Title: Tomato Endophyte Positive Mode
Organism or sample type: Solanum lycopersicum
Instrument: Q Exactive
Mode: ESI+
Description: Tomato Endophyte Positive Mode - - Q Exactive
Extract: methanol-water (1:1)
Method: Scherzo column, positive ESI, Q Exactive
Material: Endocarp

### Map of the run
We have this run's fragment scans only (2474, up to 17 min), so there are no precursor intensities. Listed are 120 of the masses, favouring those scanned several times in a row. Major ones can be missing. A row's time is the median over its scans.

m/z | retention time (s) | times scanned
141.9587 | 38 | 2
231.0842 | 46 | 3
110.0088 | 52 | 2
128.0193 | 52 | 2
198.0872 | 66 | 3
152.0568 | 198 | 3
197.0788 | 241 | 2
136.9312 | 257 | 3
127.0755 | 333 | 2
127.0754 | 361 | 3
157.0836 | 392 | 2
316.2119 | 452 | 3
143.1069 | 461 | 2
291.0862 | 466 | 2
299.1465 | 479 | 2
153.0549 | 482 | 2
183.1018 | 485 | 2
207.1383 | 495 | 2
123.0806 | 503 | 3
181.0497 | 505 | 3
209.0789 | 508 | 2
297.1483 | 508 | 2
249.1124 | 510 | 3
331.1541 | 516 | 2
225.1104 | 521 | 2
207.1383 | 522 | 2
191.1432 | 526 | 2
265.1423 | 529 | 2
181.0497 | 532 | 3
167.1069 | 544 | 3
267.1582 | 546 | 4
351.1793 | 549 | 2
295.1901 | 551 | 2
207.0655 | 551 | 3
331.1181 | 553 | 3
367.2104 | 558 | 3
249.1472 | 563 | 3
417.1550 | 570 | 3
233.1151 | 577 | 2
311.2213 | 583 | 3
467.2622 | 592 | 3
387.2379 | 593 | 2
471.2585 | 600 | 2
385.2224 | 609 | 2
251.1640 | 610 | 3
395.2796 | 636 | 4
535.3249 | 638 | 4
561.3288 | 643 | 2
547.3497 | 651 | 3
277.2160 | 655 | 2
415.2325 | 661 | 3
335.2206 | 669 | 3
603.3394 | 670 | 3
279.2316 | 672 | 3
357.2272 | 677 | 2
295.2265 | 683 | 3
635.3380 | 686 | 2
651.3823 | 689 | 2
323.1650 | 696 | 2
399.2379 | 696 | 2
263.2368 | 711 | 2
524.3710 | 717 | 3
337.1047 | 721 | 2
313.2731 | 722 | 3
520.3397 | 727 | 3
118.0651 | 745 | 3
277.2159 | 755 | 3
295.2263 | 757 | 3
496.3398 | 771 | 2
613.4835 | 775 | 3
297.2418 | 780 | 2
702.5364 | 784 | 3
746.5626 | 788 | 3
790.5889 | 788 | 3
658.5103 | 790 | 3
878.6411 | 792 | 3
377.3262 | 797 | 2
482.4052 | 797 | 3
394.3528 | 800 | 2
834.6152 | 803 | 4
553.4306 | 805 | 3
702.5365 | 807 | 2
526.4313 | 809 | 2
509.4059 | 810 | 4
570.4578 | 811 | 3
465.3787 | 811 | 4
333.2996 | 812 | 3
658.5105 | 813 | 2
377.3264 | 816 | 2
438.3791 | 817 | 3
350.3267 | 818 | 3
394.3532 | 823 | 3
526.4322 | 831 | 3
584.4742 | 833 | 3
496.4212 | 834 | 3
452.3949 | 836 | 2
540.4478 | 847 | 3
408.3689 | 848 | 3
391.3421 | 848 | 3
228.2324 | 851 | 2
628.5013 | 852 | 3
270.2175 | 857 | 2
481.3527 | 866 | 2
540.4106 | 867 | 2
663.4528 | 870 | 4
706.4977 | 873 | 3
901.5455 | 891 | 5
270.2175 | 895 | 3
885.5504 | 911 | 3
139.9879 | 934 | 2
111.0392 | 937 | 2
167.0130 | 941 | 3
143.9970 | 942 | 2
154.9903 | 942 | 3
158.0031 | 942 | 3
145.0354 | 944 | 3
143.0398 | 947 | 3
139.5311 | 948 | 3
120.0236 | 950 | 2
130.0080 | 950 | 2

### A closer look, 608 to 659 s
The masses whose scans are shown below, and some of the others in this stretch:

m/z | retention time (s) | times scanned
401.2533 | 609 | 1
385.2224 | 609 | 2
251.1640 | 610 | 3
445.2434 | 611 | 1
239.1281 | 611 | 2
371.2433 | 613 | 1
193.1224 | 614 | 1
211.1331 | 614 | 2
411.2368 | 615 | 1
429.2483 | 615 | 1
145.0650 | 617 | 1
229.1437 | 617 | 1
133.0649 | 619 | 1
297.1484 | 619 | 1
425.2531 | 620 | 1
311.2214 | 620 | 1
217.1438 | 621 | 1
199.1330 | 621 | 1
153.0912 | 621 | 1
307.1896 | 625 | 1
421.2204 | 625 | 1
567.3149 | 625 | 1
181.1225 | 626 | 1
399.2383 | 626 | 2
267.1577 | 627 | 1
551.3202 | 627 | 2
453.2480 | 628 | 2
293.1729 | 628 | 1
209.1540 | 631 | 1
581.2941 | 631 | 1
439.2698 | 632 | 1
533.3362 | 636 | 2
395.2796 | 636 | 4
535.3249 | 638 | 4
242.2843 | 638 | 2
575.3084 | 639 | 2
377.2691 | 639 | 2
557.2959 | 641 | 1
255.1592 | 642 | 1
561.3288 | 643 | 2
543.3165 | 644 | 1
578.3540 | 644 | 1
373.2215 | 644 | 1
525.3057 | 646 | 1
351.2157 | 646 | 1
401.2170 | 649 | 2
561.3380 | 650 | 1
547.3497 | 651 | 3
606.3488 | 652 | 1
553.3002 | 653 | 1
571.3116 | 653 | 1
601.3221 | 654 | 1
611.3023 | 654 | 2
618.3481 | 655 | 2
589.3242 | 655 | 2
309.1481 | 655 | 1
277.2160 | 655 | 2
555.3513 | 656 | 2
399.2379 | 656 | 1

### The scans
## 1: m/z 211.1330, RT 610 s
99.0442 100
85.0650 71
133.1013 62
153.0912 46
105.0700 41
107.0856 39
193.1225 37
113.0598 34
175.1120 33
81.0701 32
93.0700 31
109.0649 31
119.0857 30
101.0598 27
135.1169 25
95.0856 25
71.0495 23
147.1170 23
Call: Composition C12H19O3+; not identified further. Confidence 1.00.
Annotated peaks:
- 71.0495: C4H7O+
- 81.0701: C6H9+
- 85.0650: C5H9O+
- 93.0700: C7H9+
- 95.0856: C7H11+
- 99.0442: C5H7O2+
- 101.0598: C5H9O2+
- 105.0700: C8H9+
- 107.0856: C8H11+
- 109.0649: C7H9O+
- 113.0598: C6H9O2+ loss of C6H10O
- 119.0857: C9H11+ loss of C3H8O3
- 133.1013: C10H13+ loss of C2H6O3
- 135.1169: C10H15+ loss of C2H4O3
- 147.1170: C11H15+ loss of CH2O2 + H2O
- 153.0912: C9H13O2+ loss of C3H6O
- 175.1120: C12H15O+ loss of 2 H2O
- 193.1225: C12H17O2+ loss of H2O

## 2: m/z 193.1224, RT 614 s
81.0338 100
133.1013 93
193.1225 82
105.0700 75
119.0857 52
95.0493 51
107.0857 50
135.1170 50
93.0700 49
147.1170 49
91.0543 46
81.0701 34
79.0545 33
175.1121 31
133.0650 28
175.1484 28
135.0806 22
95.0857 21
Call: Composition C12H17O2+; not identified further. Confidence 1.00.
Annotated peaks:
- 79.0545: C6H7+
- 81.0338: C5H5O+
- 81.0701: C6H9+
- 91.0543: C7H7+
- 93.0700: C7H9+
- 95.0493: C6H7O+ loss of C6H10O
- 95.0857: C7H11+ loss of C5H6O2
- 105.0700: C8H9+ loss of C4H8O2
- 107.0857: C8H11+ loss of C4H6O2
- 119.0857: C9H11+ loss of C3H6O2
- 133.0650: C9H9O+ loss of C3H8O
- 133.1013: C10H13+ loss of C2H4O2
- 135.0806: C9H11O+ loss of C3H6O
- 135.1170: C10H15+ loss of C2H2O2
- 147.1170: C11H15+ loss of CH2O2
- 175.1121: C12H15O+ loss of H2O
- 193.1225: C12H17O2+ (precursor)

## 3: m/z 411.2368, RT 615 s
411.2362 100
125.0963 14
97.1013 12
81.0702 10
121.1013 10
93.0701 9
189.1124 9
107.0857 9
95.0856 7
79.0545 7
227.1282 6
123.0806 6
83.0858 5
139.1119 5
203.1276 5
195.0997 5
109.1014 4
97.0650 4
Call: Composition C22H35O7+; not identified further. This ion alone may not settle the call. Confidence 0.90.
Annotated peaks:
- 79.0545: C6H7+
- 81.0702: C6H9+
- 83.0858: C6H11+
- 93.0701: C7H9+
- 95.0856: C7H11+
- 97.0650: C6H9O+
- 97.1013: C7H13+
- 107.0857: C8H11+
- 109.1014: C8H13+
- 121.1013: C9H13+
- 123.0806: C8H11O+
- 125.0963: C8H13O+
- 139.1119: C9H15O+
- 189.1124: C9H17O4+
- 203.1276: C10H19O4+
- 227.1282: C12H19O4+
- 411.2362: C22H35O7+ (precursor)

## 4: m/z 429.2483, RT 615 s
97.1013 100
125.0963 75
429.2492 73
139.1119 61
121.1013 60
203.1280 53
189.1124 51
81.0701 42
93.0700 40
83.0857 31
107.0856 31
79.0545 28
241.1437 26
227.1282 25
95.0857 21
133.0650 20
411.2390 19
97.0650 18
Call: Composition C22H37O8+; not identified further. Confidence 0.98.
Annotated peaks:
- 79.0545: C6H7+
- 81.0701: C6H9+
- 83.0857: C6H11+
- 93.0700: C7H9+
- 95.0857: C7H11+
- 97.0650: C6H9O+
- 97.1013: C7H13+
- 107.0856: C8H11+
- 121.1013: C9H13+
- 125.0963: C8H13O+
- 133.0650: C9H9O+
- 139.1119: C9H15O+
- 189.1124: C9H17O4+
- 203.1280: C10H19O4+
- 227.1282: C12H19O4+
- 241.1437: C13H21O4+
- 411.2390: C22H35O7+ loss of H2O
- 429.2492: C22H37O8+ (precursor)

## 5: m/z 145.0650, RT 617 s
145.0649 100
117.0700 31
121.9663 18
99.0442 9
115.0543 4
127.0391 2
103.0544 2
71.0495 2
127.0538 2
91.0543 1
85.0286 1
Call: Composition C10H9O+; not identified further. Confidence 1.00.
Annotated peaks:
- 91.0543: C7H7+ loss of C3H2O
- 103.0544: C8H7+ loss of C2H2O
- 115.0543: C9H7+ loss of CH2O
- 117.0700: C9H9+ loss of CO
- 127.0538: C10H7+ loss of H2O
- 145.0649: C10H9O+ (precursor)

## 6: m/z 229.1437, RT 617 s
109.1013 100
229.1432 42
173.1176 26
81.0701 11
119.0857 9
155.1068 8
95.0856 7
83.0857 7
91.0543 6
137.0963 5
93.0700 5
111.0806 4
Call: Ion C12H21O4+, likely [M+H]+ of C12H20O4; structure open. Confidence 0.92.
Annotated peaks:
- 81.0701: C6H9+
- 83.0857: C6H11+
- 91.0543: C7H7+
- 93.0700: C7H9+
- 95.0856: C7H11+
- 109.1013: C8H13+
- 111.0806: C7H11O+
- 119.0857: C9H11+
- 137.0963: C9H13O+ loss of C3H8O3
- 155.1068: C9H15O2+ loss of C3H6O2
- 173.1176: C9H17O3+ loss of C3H4O
- 229.1432: C12H21O4+ (precursor)

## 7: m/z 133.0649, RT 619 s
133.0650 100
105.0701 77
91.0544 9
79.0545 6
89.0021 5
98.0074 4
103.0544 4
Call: Composition C9H9O+; not identified further. Confidence 1.00.
Annotated peaks:
- 79.0545: C6H7+ loss of C3H2O
- 91.0544: C7H7+ loss of C2H2O
- 103.0544: C8H7+ loss of CH2O
- 105.0701: C8H9+ loss of CO
- 133.0650: C9H9O+ (precursor)

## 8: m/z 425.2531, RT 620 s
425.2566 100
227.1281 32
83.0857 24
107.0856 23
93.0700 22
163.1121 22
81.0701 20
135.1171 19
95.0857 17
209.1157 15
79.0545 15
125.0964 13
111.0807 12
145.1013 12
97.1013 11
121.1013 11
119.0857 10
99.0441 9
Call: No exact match. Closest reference: FA 18:3;O2 ([M+H-H2O]+ 293.2111), shifted by +132.0423 (+C5H8O4). (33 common, 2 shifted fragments) Ion formula C23H37O7+. The formula is firmer than the structure.
Annotated peaks:
- 79.0545: C6H7+
- 81.0701: C6H9+
- 83.0857: C6H11+
- 93.0700: C7H9+
- 95.0857: C7H11+
- 97.1013: C7H13+
- 107.0856: C8H11+
- 111.0807: C7H11O+
- 119.0857: C9H11+
- 121.1013: C9H13+
- 125.0964: C8H13O+
- 135.1171: C10H15+
- 145.1013: C11H13+
- 163.1121: C11H15O+
- 227.1281: C12H19O4+
- 425.2566: C23H37O7+ (precursor)

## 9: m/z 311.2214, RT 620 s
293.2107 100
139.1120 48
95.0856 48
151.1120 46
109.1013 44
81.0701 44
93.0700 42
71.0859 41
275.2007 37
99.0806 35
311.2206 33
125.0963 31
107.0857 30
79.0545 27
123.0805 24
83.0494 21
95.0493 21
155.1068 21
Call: Composition C18H31O4+; not identified further. Confidence 1.00.
Annotated peaks:
- 71.0859: C5H11+
- 79.0545: C6H7+
- 81.0701: C6H9+
- 83.0494: C5H7O+
- 93.0700: C7H9+
- 95.0493: C6H7O+
- 95.0856: C7H11+
- 99.0806: C6H11O+
- 107.0857: C8H11+
- 109.1013: C8H13+
- 123.0805: C8H11O+
- 125.0963: C8H13O+
- 139.1120: C9H15O+
- 151.1120: C10H15O+
- 155.1068: C9H15O2+
- 275.2007: C18H27O2+ loss of 2 H2O
- 293.2107: C18H29O3+ loss of H2O
- 311.2206: C18H31O4+ (precursor)

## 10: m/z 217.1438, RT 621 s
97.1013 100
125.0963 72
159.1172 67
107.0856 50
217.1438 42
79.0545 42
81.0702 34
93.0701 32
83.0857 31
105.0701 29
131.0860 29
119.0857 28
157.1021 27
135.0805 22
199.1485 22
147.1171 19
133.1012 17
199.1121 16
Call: Ion C11H21O4+, likely [M+H]+ of C11H20O4; structure open. Confidence 0.92.
Annotated peaks:
- 79.0545: C6H7+
- 81.0702: C6H9+
- 83.0857: C6H11+
- 93.0701: C7H9+
- 97.1013: C7H13+
- 105.0701: C8H9+
- 107.0856: C8H11+
- 119.0857: C9H11+
- 125.0963: C8H13O+ loss of C3H8O3
- 131.0860: C10H11+
- 133.1012: C10H13+
- 135.0805: C9H11O+
- 217.1438: C11H21O4+ (precursor)

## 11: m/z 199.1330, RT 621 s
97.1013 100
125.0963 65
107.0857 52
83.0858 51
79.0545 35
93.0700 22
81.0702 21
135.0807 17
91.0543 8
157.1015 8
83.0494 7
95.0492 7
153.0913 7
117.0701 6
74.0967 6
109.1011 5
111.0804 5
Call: Elutes with scan 10, and together they fit one molecule, C11H20O4, as [M+H]+ there and [M+H-H2O]+ here. So this ion is probably C11H19O3+.
Possible structures for C11H20O4 [M+H-H2O]+ (probability):
- 16% azelaic acid monoethyl ester, CCOC(=O)CCCCCCCC(=O)O
- 84% something else
Annotated peaks:
- 79.0545: C6H7+
- 81.0702: C6H9+
- 83.0494: C5H7O+
- 83.0858: C6H11+
- 91.0543: C7H7+
- 93.0700: C7H9+
- 95.0492: C6H7O+
- 97.1013: C7H13+
- 107.0857: C8H11+ loss of C3H8O3
- 109.1011: C8H13+ loss of C3H6O3
- 111.0804: C7H11O+ loss of C4H8O2
- 117.0701: C9H9+
- 125.0963: C8H13O+ loss of C3H6O2
- 135.0807: C9H11O+
- 153.0913: C9H13O2+ loss of C2H6O

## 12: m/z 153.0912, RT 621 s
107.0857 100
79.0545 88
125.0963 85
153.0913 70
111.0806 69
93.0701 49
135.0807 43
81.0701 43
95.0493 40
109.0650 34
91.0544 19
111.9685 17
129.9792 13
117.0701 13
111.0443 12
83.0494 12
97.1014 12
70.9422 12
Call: Composition C9H13O2+; not identified further. Confidence 1.00.
Annotated peaks:
- 79.0545: C6H7+ loss of C3H6O2
- 81.0701: C6H9+ loss of C3H4O2
- 83.0494: C5H7O+ loss of C4H6O
- 91.0544: C7H7+ loss of C2H6O2
- 93.0701: C7H9+ loss of C2H4O2
- 95.0493: C6H7O+ loss of C3H6O
- 97.1014: C7H13+ loss of C2O2
- 107.0857: C8H11+ loss of CH2O2
- 109.0650: C7H9O+ loss of C2H4O
- 111.0443: C6H7O2+ loss of C3H6
- 111.0806: C7H11O+ loss of C2H2O
- 117.0701: C9H9+ loss of 2 H2O
- 125.0963: C8H13O+ loss of CO
- 135.0807: C9H11O+ loss of H2O
- 153.0913: C9H13O2+ (precursor)

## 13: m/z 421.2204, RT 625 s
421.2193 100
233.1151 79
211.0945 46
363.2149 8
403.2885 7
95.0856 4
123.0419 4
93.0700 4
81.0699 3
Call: Ion C21H34NaO7+, likely [M+Na]+ of C21H34O7; structure open. Confidence 0.96.
Annotated peaks:
- 81.0699: C6H9+
- 93.0700: C7H9+
- 95.0856: C7H11+
- 123.0419: C5H8NaO2+
- 211.0945: C9H16NaO4+
- 233.1151: C12H18NaO3+
- 363.2149: C19H32NaO5+ loss of C2H2O2
- 421.2193: C21H34NaO7+ (precursor)

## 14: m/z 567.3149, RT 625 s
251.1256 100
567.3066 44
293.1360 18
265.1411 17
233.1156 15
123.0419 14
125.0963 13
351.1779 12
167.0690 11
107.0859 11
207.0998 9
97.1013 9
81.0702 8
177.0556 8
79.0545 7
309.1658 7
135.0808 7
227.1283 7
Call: Small ions: 135.0808 C9H11O+, 125.0963 C8H13O+, 107.0859 C8H11+, 97.1013 C7H13+, 81.0702 C6H9+, 79.0545 C6H7+. Formula candidates: C28H48NaO10+, score 0.16.

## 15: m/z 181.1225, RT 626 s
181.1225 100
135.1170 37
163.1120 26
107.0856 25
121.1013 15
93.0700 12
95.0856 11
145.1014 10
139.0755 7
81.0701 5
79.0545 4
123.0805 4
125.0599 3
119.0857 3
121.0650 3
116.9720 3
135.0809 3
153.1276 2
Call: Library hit: Dihydroactinidiolide; C11H16O2; [M+H]+; CC1(C)CCCC2(C)OC(=O)C=C12.
Annotated peaks:
- 79.0545: C6H7+
- 81.0701: C6H9+
- 93.0700: C7H9+ loss of C4H8O2
- 95.0856: C7H11+ loss of C4H6O2
- 107.0856: C8H11+ loss of C3H6O2
- 119.0857: C9H11+ loss of C2H6O2
- 121.0650: C8H9O+ loss of C3H8O
- 121.1013: C9H13+ loss of C2H4O2
- 123.0805: C8H11O+ loss of C3H6O
- 125.0599: C7H9O2+ loss of C4H8
- 135.1170: C10H15+ loss of CH2O2
- 139.0755: C8H11O2+ loss of C3H6
- 145.1014: C11H13+ loss of 2 H2O
- 153.1276: C10H17O+ loss of CO
- 163.1120: C11H15O+ loss of H2O
- 181.1225: C11H17O2+ (precursor)

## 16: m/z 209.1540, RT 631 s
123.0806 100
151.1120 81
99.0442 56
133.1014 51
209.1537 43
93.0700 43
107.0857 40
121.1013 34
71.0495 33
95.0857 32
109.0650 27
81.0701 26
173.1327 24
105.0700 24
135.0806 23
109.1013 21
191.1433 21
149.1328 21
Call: Composition C13H21O2+; not identified further. Confidence 1.00.
Annotated peaks:
- 71.0495: C4H7O+
- 81.0701: C6H9+
- 93.0700: C7H9+
- 95.0857: C7H11+
- 99.0442: C5H7O2+
- 105.0700: C8H9+
- 107.0857: C8H11+
- 109.0650: C7H9O+
- 109.1013: C8H13+
- 121.1013: C9H13+ loss of C4H8O2
- 123.0806: C8H11O+ loss of C5H10O
- 133.1014: C10H13+ loss of C3H8O2
- 135.0806: C9H11O+ loss of C4H10O
- 149.1328: C11H17+ loss of C2H4O2
- 151.1120: C10H15O+ loss of C3H6O
- 173.1327: C13H17+ loss of 2 H2O
- 191.1433: C13H19O+ loss of H2O
- 209.1537: C13H21O2+ (precursor)

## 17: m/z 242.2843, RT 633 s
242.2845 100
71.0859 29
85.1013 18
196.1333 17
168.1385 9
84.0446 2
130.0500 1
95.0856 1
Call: Composition C16H36N+; not identified further. Confidence 1.00. Likely class: Organonitrogen compounds.
Annotated peaks:
- 71.0859: C5H11+
- 85.1013: C6H13+
- 242.2845: C16H36N+ (precursor)

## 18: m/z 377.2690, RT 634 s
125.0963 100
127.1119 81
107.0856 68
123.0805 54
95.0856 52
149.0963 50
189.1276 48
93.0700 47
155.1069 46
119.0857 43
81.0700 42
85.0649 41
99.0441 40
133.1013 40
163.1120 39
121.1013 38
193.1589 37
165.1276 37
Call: Composition C23H37O4+; not identified further. This ion alone may not settle the call. Confidence 0.92.
Annotated peaks:
- 81.0700: C6H9+
- 85.0649: C5H9O+
- 93.0700: C7H9+
- 95.0856: C7H11+
- 99.0441: C5H7O2+
- 107.0856: C8H11+
- 119.0857: C9H11+
- 121.1013: C9H13+
- 123.0805: C8H11O+
- 125.0963: C8H13O+
- 127.1119: C8H15O+
- 133.1013: C10H13+
- 149.0963: C10H13O+
- 155.1069: C9H15O2+
- 163.1120: C11H15O+
- 165.1276: C11H17O+
- 189.1276: C13H17O+
- 193.1589: C13H21O+

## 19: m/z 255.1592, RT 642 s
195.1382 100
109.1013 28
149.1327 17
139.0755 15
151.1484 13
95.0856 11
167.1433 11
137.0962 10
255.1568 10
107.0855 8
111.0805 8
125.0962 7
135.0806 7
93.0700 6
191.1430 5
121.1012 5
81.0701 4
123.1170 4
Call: Composition C14H23O4+; not identified further. Confidence 0.99.
Annotated peaks:
- 81.0701: C6H9+
- 93.0700: C7H9+
- 95.0856: C7H11+
- 107.0855: C8H11+
- 109.1013: C8H13+
- 111.0805: C7H11O+
- 121.1012: C9H13+
- 123.1170: C9H15+
- 125.0962: C8H13O+
- 135.0806: C9H11O+
- 137.0962: C9H13O+
- 139.0755: C8H11O2+
- 149.1327: C11H17+
- 151.1484: C11H19+
- 167.1433: C11H19O+ loss of C3H4O3
- 191.1430: C13H19O+ loss of CH2O2 + H2O
- 195.1382: C12H19O2+ loss of C2H4O2
- 255.1568: C14H23O4+ (precursor)

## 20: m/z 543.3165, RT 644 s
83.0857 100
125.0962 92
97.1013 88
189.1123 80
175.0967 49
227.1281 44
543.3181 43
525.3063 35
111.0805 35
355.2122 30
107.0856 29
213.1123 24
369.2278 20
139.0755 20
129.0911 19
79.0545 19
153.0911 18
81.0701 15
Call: Best ion formula, uncertain: C28H47O10+. Confidence 0.88.
Annotated peaks:
- 79.0545: C6H7+
- 81.0701: C6H9+
- 83.0857: C6H11+
- 97.1013: C7H13+
- 107.0856: C8H11+
- 111.0805: C7H11O+
- 125.0962: C8H13O+
- 129.0911: C7H13O2+
- 139.0755: C8H11O2+
- 153.0911: C9H13O2+
- 175.0967: C8H15O4+
- 189.1123: C9H17O4+
- 213.1123: C11H17O4+
- 227.1281: C12H19O4+
- 355.2122: C19H31O6+
- 369.2278: C20H33O6+
- 525.3063: C28H45O9+ loss of H2O
- 543.3181: C28H47O10+ (precursor)

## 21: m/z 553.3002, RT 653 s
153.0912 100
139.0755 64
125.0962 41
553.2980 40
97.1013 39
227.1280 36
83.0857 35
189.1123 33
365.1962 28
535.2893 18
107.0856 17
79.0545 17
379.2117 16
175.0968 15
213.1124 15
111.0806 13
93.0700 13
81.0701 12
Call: Best ion formula, uncertain: C29H45O10+. This ion alone may not settle the call. Confidence 0.75.
Annotated peaks:
- 79.0545: C6H7+
- 81.0701: C6H9+
- 83.0857: C6H11+
- 93.0700: C7H9+
- 97.1013: C7H13+
- 107.0856: C8H11+
- 111.0806: C7H11O+
- 125.0962: C8H13O+
- 139.0755: C8H11O2+
- 153.0912: C9H13O2+
- 175.0968: C8H15O4+
- 189.1123: C9H17O4+
- 213.1124: C11H17O4+
- 227.1280: C12H19O4+
- 365.1962: C20H29O6+
- 379.2117: C21H31O6+
- 535.2893: C29H43O9+ loss of H2O
- 553.2980: C29H45O10+ (precursor)

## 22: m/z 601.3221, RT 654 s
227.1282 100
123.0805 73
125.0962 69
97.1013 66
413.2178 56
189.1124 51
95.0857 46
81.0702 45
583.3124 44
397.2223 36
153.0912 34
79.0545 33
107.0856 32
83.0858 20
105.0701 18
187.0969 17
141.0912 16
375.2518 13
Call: Ion C30H49O12+, likely [M+H]+ of C30H48O12; structure open. Confidence 0.92.
Annotated peaks:
- 79.0545: C6H7+
- 81.0702: C6H9+
- 83.0858: C6H11+
- 95.0857: C7H11+
- 97.1013: C7H13+
- 105.0701: C8H9+
- 107.0856: C8H11+
- 123.0805: C8H11O+
- 125.0962: C8H13O+
- 141.0912: C8H13O2+
- 153.0912: C9H13O2+
- 187.0969: C9H15O4+
- 189.1124: C9H17O4+
- 227.1282: C12H19O4+
- 375.2518: C23H35O4+
- 397.2223: C21H33O7+
- 413.2178: C21H33O8+
- 583.3124: C30H47O11+ loss of H2O

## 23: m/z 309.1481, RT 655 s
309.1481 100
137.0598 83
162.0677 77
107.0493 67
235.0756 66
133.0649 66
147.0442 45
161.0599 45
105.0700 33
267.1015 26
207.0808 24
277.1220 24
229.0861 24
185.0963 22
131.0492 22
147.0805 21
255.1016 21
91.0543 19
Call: Composition C20H21O3+; not identified further. Confidence 0.98.
Annotated peaks:
- 91.0543: C7H7+
- 105.0700: C8H9+
- 107.0493: C7H7O+
- 131.0492: C9H7O+
- 133.0649: C9H9O+
- 137.0598: C8H9O2+
- 147.0442: C9H7O2+
- 147.0805: C10H11O+
- 161.0599: C10H9O2+
- 162.0677: C10H10O2+•
- 185.0963: C13H13O+
- 207.0808: C15H11O+
- 229.0861: C14H13O3+ loss of C6H8
- 235.0756: C16H11O2+ loss of C4H10O
- 255.1016: C16H15O3+ loss of C4H6
- 267.1015: C17H15O3+ loss of C3H6
- 277.1220: C19H17O2+ loss of CH4O
- 309.1481: C20H21O3+ (precursor)

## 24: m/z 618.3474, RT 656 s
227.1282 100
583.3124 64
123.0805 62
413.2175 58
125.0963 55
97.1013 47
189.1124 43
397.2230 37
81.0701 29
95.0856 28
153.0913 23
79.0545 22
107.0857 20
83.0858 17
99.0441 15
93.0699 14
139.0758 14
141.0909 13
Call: Elutes with scan 22, and the two masses fit one molecule, C30H48O12, as [M+H]+ there and [M+NH4]+ here. So this ion is probably C30H52NO12+.
Annotated peaks:
- 79.0545: C6H7+
- 81.0701: C6H9+
- 83.0858: C6H11+
- 93.0699: C7H9+
- 95.0856: C7H11+
- 97.1013: C7H13+
- 99.0441: C5H7O2+
- 107.0857: C8H11+
- 123.0805: C8H11O+
- 125.0963: C8H13O+
- 139.0758: C8H11O2+
- 141.0909: C8H13O2+
- 153.0913: C9H13O2+
- 189.1124: C9H17O4+
- 227.1282: C12H19O4+
- 397.2230: C21H33O7+
- 413.2175: C21H33O8+
- 583.3124: C30H47O11+ loss of H2O + NH3

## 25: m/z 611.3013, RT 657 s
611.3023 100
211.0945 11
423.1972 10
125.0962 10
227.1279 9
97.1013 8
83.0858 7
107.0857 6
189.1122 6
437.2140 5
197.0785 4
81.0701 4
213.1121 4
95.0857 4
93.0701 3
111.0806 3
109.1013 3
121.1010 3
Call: Best ion formula, uncertain: C29H48NaO12+.
Annotated peaks:
- 81.0701: C6H9+
- 83.0858: C6H11+
- 93.0701: C7H9+
- 95.0857: C7H11+
- 97.1013: C7H13+
- 107.0857: C8H11+
- 109.1013: C8H13+
- 111.0806: C7H11O+
- 121.1010: C9H13+
- 125.0962: C8H13O+
- 189.1122: C9H17O4+
- 197.0785: C8H14NaO4+
- 211.0945: C9H16NaO4+
- 213.1121: C11H17O4+
- 227.1279: C12H19O4+
- 437.2140: C21H34NaO8+
- 611.3023: C29H48NaO12+ (precursor)

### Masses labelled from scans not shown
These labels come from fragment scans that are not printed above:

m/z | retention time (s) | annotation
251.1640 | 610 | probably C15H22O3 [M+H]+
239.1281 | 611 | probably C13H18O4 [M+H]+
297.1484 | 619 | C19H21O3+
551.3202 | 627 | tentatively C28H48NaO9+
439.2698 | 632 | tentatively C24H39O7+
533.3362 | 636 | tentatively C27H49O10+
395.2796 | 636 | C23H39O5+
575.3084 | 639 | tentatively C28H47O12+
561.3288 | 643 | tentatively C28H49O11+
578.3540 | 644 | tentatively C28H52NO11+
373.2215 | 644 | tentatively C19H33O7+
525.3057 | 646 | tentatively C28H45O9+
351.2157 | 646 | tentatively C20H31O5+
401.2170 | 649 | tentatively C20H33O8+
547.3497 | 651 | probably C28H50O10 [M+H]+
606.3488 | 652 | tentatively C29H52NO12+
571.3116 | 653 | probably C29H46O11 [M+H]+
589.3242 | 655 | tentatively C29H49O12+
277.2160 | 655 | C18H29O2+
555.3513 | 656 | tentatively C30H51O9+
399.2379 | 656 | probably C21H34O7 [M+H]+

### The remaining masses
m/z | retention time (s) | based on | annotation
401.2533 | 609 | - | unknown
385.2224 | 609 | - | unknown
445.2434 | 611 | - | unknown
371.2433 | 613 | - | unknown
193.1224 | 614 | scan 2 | C12H17O2+
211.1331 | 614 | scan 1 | C12H19O3+
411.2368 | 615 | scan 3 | probably C22H35O7+
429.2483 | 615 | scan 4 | C22H37O8+
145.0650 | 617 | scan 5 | C10H9O+
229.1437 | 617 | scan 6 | probably C12H20O4 [M+H]+
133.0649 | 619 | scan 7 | C9H9O+
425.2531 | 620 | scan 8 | C23H37O7+
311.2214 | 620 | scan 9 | C18H31O4+
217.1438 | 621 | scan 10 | probably C11H20O4 [M+H]+
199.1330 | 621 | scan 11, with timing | probably [M+H-H2O]+ of the molecule that gives 217.1438 (C11H20O4)
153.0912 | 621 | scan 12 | C9H13O2+
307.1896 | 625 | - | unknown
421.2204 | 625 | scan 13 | probably C21H34O7 [M+Na]+
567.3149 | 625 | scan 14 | unknown
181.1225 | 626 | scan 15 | putatively Dihydroactinidiolide, C11H16O2 [M+H]+
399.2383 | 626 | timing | probably [M+H]+ of the molecule that gives 421.2204 (C21H34O7)
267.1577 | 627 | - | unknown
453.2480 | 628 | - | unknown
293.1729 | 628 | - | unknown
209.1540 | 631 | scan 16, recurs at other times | C13H21O2+ (perhaps background, or a peak's tail)
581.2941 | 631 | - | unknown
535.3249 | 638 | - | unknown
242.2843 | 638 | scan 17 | C16H36N+
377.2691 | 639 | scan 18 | probably C23H37O4+
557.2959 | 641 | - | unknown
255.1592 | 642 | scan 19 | C14H23O4+
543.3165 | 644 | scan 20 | tentatively C28H47O10+
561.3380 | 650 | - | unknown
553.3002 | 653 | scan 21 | tentatively C29H45O10+
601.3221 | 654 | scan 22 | probably C30H48O12 [M+H]+
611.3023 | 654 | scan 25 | tentatively C29H48NaO12+
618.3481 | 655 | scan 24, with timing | probably [M+NH4]+ of the molecule that gives 601.3221 (C30H48O12)
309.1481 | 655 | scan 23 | C20H21O3+

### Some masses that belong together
- At 621 s, 2 masses probably come from one molecule, C11H20O4: 217.1438 [M+H]+ and 199.1330 [M+H-H2O]+.
- At 625 s, 2 masses probably come from one molecule, C21H34O7: 421.2204 [M+Na]+ and 399.2383 [M+H]+.
- At 654 s, 2 masses probably come from one molecule, C30H48O12: 601.3221 [M+H]+ and 618.3481 [M+NH4]+.